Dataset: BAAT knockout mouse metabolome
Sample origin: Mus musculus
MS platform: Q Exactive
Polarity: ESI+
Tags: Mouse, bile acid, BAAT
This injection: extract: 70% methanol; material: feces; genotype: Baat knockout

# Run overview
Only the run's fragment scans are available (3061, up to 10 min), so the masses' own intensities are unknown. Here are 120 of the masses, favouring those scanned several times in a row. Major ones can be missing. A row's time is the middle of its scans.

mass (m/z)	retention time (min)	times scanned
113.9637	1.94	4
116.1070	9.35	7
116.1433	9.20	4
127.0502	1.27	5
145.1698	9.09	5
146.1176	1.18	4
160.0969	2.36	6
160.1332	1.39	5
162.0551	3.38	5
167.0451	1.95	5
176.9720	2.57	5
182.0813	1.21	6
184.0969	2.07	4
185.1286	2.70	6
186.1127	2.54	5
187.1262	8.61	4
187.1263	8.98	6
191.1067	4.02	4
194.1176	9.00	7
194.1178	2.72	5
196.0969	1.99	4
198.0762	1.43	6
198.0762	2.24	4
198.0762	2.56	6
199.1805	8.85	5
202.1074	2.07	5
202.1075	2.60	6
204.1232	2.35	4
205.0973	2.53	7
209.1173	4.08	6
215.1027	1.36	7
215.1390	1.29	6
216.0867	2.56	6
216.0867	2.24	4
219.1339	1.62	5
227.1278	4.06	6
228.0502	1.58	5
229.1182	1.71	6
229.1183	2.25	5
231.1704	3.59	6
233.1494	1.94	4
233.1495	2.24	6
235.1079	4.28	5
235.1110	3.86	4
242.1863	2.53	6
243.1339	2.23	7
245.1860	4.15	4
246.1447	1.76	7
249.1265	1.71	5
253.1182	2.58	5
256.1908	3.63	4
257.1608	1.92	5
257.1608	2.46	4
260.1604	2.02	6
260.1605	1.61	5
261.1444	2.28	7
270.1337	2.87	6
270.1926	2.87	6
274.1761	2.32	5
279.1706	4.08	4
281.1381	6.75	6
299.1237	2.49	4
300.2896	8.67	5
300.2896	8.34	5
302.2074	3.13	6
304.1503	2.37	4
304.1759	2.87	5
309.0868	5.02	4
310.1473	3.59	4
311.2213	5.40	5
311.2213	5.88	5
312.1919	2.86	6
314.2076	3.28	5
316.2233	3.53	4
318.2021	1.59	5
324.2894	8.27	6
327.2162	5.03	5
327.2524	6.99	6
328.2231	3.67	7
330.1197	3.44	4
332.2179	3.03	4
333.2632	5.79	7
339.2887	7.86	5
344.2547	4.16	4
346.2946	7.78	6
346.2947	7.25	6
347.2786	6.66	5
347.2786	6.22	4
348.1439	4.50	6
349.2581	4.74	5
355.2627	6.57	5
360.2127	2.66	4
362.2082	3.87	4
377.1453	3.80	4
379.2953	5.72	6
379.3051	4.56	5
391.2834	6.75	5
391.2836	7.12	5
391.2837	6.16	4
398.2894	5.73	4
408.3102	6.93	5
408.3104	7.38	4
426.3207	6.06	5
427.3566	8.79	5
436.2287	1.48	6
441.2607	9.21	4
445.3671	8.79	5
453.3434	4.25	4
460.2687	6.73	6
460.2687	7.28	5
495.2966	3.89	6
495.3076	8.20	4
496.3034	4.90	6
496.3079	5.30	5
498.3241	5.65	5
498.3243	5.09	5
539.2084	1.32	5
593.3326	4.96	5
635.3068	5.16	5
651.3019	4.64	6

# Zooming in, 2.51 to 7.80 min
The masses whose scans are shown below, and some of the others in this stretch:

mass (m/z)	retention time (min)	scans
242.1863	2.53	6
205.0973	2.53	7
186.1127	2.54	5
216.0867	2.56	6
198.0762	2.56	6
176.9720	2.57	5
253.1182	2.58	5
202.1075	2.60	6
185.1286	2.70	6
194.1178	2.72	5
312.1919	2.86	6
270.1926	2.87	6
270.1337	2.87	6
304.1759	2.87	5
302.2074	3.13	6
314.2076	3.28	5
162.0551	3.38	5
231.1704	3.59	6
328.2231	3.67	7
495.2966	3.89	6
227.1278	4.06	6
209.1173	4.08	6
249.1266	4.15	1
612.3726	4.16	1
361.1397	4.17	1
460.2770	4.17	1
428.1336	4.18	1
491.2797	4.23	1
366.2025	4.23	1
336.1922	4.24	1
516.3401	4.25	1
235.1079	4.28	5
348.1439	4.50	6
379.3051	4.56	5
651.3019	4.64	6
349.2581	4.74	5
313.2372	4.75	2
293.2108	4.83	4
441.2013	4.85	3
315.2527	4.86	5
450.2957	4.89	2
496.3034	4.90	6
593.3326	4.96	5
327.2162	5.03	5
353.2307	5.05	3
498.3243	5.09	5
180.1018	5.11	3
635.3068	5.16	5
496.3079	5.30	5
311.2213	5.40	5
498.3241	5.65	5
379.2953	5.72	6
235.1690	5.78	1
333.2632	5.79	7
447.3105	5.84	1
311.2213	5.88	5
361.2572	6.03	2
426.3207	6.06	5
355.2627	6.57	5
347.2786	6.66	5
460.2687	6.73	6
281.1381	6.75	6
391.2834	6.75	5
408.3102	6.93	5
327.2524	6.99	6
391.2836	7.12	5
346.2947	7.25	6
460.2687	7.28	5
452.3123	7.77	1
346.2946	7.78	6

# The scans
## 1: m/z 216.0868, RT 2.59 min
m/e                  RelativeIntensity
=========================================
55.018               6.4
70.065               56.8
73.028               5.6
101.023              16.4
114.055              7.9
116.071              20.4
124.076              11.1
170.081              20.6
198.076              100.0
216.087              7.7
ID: Mass differences fit H2O to 198.076, CH2O2 to 170.081. Peaks explained: 198.076 C9H12NO4+, 70.065 C4H8N+. Likely Succinyl-L-proline, O=C(O)CCC(=O)N1CCCC1C(=O)O (C9H13NO5, [M+H]+). Estimated probability 0.78.
Possible structures for C9H13NO5 [M+H]+ (probability):
Succinyl-L-proline, O=C(O)CCC(=O)N1CCCC1C(=O)O 78%
something else 22%

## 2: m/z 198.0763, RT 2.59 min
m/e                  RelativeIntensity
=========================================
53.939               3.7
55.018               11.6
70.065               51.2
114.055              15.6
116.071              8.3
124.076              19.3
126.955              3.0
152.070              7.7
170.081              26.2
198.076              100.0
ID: Appears at about the same time as scan 1, and the two masses fit one molecule, C9H13NO5, as [M+H]+ there and [M+H-H2O]+ here. That would make the ion C9H12NO4+.

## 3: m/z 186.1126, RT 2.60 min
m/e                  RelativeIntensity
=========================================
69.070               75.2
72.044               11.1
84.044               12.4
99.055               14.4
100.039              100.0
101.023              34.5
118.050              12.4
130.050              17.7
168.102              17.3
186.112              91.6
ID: Fragments: 168.102 C9H14NO2+, 130.050 C5H8NO3+, 101.023 C4H5O3+, 100.039 C4H6NO2+, 84.044 C4H6NO+, 69.070 C5H9+. Ion formula C9H16NO3+; adduct and structure open. Estimated probability 0.99.

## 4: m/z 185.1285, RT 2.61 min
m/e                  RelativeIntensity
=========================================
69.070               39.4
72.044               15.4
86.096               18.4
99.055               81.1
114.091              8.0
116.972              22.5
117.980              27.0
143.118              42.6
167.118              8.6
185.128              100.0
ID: Fragments: 143.118 C7H15N2O+, 99.055 C4H7N2O+. Ion formula C9H17N2O2+; adduct and structure open. Estimated probability 0.99.

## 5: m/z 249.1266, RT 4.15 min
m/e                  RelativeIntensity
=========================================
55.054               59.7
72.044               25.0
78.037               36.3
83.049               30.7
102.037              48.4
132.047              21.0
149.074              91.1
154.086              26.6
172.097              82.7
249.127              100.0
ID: Fragments: 172.097 C8H14NO3+, 149.074 C5H13N2OS+, 102.037 C4H8NS+, 83.049 C5H7O+, 78.037 C2H8NS+, 55.054 C4H7+. Likely formula C10H20N2O3S ([M+H]+, ion C10H21N2O3S+). Estimated probability 0.88.

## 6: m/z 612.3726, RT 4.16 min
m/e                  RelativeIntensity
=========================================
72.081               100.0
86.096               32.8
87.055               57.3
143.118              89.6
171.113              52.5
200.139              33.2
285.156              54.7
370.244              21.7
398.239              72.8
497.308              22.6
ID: Fragment formulas: 143.118 C7H15N2O+, 72.081 C4H10N+. Likely formula C28H49N7O8 ([M+H]+, ion C28H50N7O8+). Estimated probability 0.89. Class: Carboxylic acids and derivatives.

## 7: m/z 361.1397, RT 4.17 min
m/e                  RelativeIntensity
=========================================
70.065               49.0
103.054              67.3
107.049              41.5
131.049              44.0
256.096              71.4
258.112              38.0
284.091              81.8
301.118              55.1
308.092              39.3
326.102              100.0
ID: Mass differences fit H2O + NH3 to 326.102, C2H4O2 to 301.118. Ion formula probably C18H21N2O6+. This scan alone may not settle the call. Estimated probability 0.74.

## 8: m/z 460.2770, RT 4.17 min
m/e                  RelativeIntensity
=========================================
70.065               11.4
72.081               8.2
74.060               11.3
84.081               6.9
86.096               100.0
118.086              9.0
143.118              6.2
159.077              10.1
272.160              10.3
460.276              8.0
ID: Fragment formulas: 86.096 C5H12N+, 70.065 C4H8N+. Ion formula probably C20H38N5O7+. Estimated probability 0.81.

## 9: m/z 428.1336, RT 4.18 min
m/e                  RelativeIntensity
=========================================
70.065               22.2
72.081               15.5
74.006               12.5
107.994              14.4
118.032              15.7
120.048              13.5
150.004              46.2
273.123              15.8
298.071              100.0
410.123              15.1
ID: Mass differences fit H2O to 410.123. Ion formula probably C15H28N2O8PS+. The selected precursor is its M+1 isotope peak. Estimated probability 0.53.

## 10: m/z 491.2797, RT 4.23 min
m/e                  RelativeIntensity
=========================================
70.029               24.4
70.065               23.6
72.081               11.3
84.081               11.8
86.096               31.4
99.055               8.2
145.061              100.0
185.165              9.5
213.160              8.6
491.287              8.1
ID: Small ions: 145.061 C5H9N2O3+, 86.096 C5H12N+, 84.081 C5H10N+, 70.065 C4H8N+, 70.029 C3H4NO+. Often a marker: 86.096 (leucine or isoleucine immonium), 70.065 (proline immonium); isomers are possible. Ranked ion formulas (unconfirmed): C24H39N6O3S+ 0.10. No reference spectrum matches.

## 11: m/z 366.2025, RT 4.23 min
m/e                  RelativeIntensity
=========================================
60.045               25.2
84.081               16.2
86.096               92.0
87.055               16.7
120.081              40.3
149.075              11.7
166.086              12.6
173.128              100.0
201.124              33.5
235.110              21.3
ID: Peaks explained: 201.124 C9H17N2O3+, 173.128 C8H17N2O2+, 120.081 C8H10N+, 86.096 C5H12N+. [M+H]+ of C18H27N3O5; a weak lead is Ser-Leu-Phe, CC(C)CC(NC(=O)C(N)CO)C(=O)NC(Cc1ccccc1)C(=O)O or something close to it. Estimated probability 0.52.
Possible structures for C18H27N3O5 [M+H]+ (probability):
Ser-Leu-Phe, CC(C)CC(NC(=O)C(N)CO)C(=O)NC(Cc1ccccc1)C(=O)O 25%
Ser-Ile-Phe, CCC(C)C(NC(=O)C(N)CO)C(=O)NC(Cc1ccccc1)C(=O)O 7%
something else 68%

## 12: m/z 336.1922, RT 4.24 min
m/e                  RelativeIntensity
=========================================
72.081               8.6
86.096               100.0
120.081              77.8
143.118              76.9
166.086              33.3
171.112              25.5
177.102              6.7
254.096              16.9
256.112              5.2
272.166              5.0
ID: [M+H]+ of C17H25N3O4; a weak lead is Gly-Leu-Phe, CC(C)CC(NC(=O)CN)C(=O)NC(Cc1ccccc1)C(=O)O or something close to it. Estimated probability 0.51.
Possible structures for C17H25N3O4 [M+H]+ (probability):
Gly-Leu-Phe, CC(C)CC(NC(=O)CN)C(=O)NC(Cc1ccccc1)C(=O)O 29%
Gly-Phe-Leu, CC(C)CC(NC(=O)C(Cc1ccccc1)NC(=O)CN)C(=O)O 5%
Gly-Phe-Ile, CCC(C)C(NC(=O)C(Cc1ccccc1)NC(=O)CN)C(=O)O 5%
Gly-Ile-Phe, CCC(C)C(NC(=O)CN)C(=O)NC(Cc1ccccc1)C(=O)O 5%
something else 56%

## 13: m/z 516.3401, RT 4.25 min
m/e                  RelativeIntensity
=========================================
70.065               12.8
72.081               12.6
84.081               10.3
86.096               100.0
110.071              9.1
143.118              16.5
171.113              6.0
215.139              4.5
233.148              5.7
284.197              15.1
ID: Likely formula C24H45N5O7 ([M+H]+, ion C24H46N5O7+). This scan alone may not settle the call. Estimated probability 0.77.

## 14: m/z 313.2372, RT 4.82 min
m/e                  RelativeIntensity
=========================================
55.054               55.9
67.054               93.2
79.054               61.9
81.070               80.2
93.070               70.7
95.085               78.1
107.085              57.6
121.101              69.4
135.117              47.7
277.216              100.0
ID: Fragments: 277.216 C18H29O2+, 95.085 C7H11+, 93.070 C7H9+, 81.070 C6H9+, 79.054 C6H7+, 67.054 C5H7+. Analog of FA 18:2;O; mass difference +15.9949, +O. Ion C18H33O4+, neutral C18H32O4. Likely change: an extra oxygen (hydroxylated or oxidized form). The scaffold is a hypothesis.

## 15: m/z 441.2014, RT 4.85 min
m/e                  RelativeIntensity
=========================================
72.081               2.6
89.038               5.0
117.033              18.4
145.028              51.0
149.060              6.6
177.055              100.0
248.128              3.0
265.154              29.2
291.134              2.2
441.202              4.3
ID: Peaks explained: 265.154 C14H21N2O3+, 177.055 C10H9O3+, 145.028 C9H5O2+, 117.033 C8H5O+. Formula C24H28N2O6, ion [M+H]+. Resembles Diferuloyl putrescine (COc1cc(C=CC(=O)NCCCCNC(=O)C=Cc2ccc(O)c(OC)c2)ccc1O) but not peak for peak; possibly an isomer.

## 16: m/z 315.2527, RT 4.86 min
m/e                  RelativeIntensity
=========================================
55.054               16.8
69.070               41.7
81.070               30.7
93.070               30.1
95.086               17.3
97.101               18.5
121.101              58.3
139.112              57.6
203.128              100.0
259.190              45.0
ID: Assigned ions: 203.128 C10H19O4+, 139.112 C9H15O+. [M+H]+, C18H34O4, CCCCOC(=O)CCCCCCCCC(=O)OCCCC, Dibutyl sebacate [level 2]

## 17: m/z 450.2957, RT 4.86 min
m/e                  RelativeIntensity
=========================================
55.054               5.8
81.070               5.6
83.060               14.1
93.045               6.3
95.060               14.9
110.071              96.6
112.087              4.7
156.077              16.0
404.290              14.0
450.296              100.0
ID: Peaks explained: 156.077 C6H10N3O2+, 110.071 C5H8N3+. Likely formula C24H39N3O5 ([M+H]+, ion C24H40N3O5+). Estimated probability 0.79.

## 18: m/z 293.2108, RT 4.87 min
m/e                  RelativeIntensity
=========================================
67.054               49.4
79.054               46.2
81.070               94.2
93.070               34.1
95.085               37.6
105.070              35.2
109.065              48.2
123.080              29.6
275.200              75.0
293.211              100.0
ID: Ion formula C18H29O3+; adduct and structure open. Estimated probability 1.00. Class: Fatty Acyls.

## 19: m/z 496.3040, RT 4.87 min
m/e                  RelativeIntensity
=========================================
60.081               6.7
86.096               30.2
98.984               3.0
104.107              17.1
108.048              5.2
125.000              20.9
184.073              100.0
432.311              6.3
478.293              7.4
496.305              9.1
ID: Fragment formulas: 184.073 C5H15NO4P+, 125.000 C2H6O4P+, 86.096 C5H12N+. [M+H]+ of PC 15:0, C23H46NO8P. Estimated probability 0.95.

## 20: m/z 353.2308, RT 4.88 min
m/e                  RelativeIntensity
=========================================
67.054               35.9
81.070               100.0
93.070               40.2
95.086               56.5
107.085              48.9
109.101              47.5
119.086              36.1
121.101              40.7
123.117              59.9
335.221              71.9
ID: Peaks explained: 123.117 C9H15+, 109.101 C8H13+, 107.085 C8H11+, 95.086 C7H11+, 93.070 C7H9+, 81.070 C6H9+. Level 3: related to the [M+H]+ ion of Sterebin A, CC(=O)C=CC1C(C)(O)C(O)C(O)C2C(C)(C)CCCC21C, with +C2H2O (+42.0106 Da). Formula C20H32O5, [M+H]+. The formula is firmer than the structure.

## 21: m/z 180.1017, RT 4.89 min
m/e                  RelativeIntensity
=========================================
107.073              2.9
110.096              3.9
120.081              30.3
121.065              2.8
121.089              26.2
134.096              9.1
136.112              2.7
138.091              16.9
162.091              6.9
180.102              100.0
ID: Assigned product ions: 138.091 C8H12NO+, 134.096 C9H12N+, 120.081 C8H10N+. Ion formula C10H14NO2+; adduct and structure open. Estimated probability 1.00. Class: Pyridines and derivatives. May be an in-source fragment.

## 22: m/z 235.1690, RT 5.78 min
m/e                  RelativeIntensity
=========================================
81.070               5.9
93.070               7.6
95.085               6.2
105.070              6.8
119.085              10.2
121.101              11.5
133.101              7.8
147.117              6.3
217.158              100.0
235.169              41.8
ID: Mass differences fit H2O to 217.158. Assigned ions: 217.158 C15H21O+, 133.101 C10H13+, 119.085 C9H11+. [M+H]+ of C15H22O2; a weak lead is Valerenic acid, CC(=CC1CCC(C)C2CCC(C)=C12)C(=O)O or something close to it. Estimated probability 0.55.
Possible structures for C15H22O2 [M+H]+ (probability):
Valerenic acid, CC(=CC1CCC(C)C2CCC(C)=C12)C(=O)O 32%
something else 68%

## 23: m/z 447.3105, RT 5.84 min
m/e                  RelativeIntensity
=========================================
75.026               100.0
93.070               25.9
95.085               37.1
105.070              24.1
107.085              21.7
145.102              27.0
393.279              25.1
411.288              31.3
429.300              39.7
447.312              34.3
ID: Mass differences fit H2O to 429.300, 2 H2O to 411.288, 3 H2O to 393.279. Assigned product ions: 429.300 C27H41O4+, 411.288 C27H39O3+, 145.102 C11H13+, 95.085 C7H11+. Ion formula probably C27H43O5+. Estimated probability 0.78.

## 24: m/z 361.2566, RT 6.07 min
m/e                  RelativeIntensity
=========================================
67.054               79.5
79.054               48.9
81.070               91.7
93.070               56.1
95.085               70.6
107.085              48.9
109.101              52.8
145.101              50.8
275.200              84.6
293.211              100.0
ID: Small ions: 109.101 C8H13+, 95.085 C7H11+, 93.070 C7H9+, 81.070 C6H9+, 67.054 C5H7+. No formula scored well. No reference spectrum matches.

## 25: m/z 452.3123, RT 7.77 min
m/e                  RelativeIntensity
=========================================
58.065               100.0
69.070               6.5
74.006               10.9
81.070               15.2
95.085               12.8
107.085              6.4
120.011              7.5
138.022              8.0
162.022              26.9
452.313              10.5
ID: Probably LPE O-17:1, C22H46NO6P, as [M+H]+. This scan alone may not settle the call. Estimated probability 0.82.

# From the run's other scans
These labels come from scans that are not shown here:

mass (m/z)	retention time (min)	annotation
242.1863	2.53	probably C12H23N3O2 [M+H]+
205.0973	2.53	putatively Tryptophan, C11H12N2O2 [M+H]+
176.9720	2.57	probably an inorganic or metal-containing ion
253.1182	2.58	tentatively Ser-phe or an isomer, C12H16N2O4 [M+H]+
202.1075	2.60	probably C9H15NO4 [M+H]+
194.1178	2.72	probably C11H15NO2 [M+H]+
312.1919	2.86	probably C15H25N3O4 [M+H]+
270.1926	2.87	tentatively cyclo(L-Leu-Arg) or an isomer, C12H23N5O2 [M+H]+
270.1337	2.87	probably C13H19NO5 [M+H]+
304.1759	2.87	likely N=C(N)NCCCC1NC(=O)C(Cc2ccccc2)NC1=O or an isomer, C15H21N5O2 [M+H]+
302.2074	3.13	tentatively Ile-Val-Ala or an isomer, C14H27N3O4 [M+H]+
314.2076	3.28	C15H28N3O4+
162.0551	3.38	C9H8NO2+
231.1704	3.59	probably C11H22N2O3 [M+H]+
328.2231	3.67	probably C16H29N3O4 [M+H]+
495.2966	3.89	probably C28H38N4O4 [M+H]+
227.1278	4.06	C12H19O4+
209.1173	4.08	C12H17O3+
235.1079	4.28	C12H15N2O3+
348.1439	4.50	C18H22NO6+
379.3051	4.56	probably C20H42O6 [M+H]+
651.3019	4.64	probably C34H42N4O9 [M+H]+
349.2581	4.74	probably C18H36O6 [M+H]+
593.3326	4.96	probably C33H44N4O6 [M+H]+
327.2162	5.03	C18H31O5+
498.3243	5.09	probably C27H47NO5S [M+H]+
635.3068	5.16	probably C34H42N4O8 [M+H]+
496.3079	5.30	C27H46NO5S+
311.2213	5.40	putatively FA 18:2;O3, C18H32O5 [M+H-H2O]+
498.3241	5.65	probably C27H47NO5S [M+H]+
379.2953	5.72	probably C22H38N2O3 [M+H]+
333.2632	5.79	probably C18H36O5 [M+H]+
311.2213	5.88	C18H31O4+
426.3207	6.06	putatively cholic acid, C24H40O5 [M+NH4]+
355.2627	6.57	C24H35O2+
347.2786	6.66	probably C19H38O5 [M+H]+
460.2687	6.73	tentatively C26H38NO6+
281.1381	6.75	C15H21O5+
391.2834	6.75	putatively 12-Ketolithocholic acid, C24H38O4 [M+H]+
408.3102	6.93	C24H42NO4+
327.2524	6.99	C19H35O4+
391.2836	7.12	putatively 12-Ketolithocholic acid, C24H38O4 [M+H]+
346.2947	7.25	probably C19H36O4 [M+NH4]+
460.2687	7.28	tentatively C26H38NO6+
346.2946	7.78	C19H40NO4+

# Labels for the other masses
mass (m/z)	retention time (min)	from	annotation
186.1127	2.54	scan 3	C9H16NO3+
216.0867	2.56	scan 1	likely Succinyl-L-proline, C9H13NO5 [M+H]+
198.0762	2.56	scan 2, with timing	probably [M+H-H2O]+ of the molecule that gives 216.0867 (likely Succinyl-L-proline)
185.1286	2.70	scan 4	C9H17N2O2+
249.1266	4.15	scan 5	probably C10H20N2O3S [M+H]+
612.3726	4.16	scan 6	probably C28H49N7O8 [M+H]+
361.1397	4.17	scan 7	tentatively C18H21N2O6+
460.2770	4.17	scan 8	tentatively C20H38N5O7+
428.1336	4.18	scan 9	perhaps an isotope peak of C15H28N2O8PS+
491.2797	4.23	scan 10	unlabelled
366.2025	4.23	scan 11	tentatively Ser-Leu-Phe or an isomer, C18H27N3O5 [M+H]+
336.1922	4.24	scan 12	tentatively Gly-Leu-Phe or an isomer, C17H25N3O4 [M+H]+
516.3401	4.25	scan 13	probably C24H45N5O7 [M+H]+
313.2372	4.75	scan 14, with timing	probably [M+H-2H2O]+ of the molecule that gives 349.2581 (C18H36O6)
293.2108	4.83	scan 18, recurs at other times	C18H29O3+ (perhaps background, or a peak's tail)
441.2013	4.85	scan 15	tentatively Diferuloyl putrescine or an isomer, C24H28N2O6 [M+H]+
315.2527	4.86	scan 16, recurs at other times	putatively Dibutyl sebacate, C18H34O4 [M+H]+, usually a lab contaminant (perhaps background, or a peak's tail)
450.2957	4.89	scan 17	probably C24H39N3O5 [M+H]+
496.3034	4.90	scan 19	PC 15:0, C23H46NO8P [M+H]+
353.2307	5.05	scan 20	probably C20H32O5 [M+H]+
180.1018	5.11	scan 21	C10H14NO2+
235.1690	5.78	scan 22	tentatively Valerenic acid or an isomer, C15H22O2 [M+H]+
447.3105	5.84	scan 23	tentatively C27H43O5+
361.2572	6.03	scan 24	unlabelled
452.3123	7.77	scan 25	likely LPE O-17:1, C22H46NO6P [M+H]+

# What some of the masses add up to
- At 2.56 min, 2 masses probably come from one molecule, likely Succinyl-L-proline (C9H13NO5): 216.0867 [M+H]+ and 198.0762 [M+H-H2O]+.
- At 4.74 min, 2 masses probably come from one molecule, C18H36O6: 349.2581 [M+H]+ and 313.2372 [M+H-2H2O]+.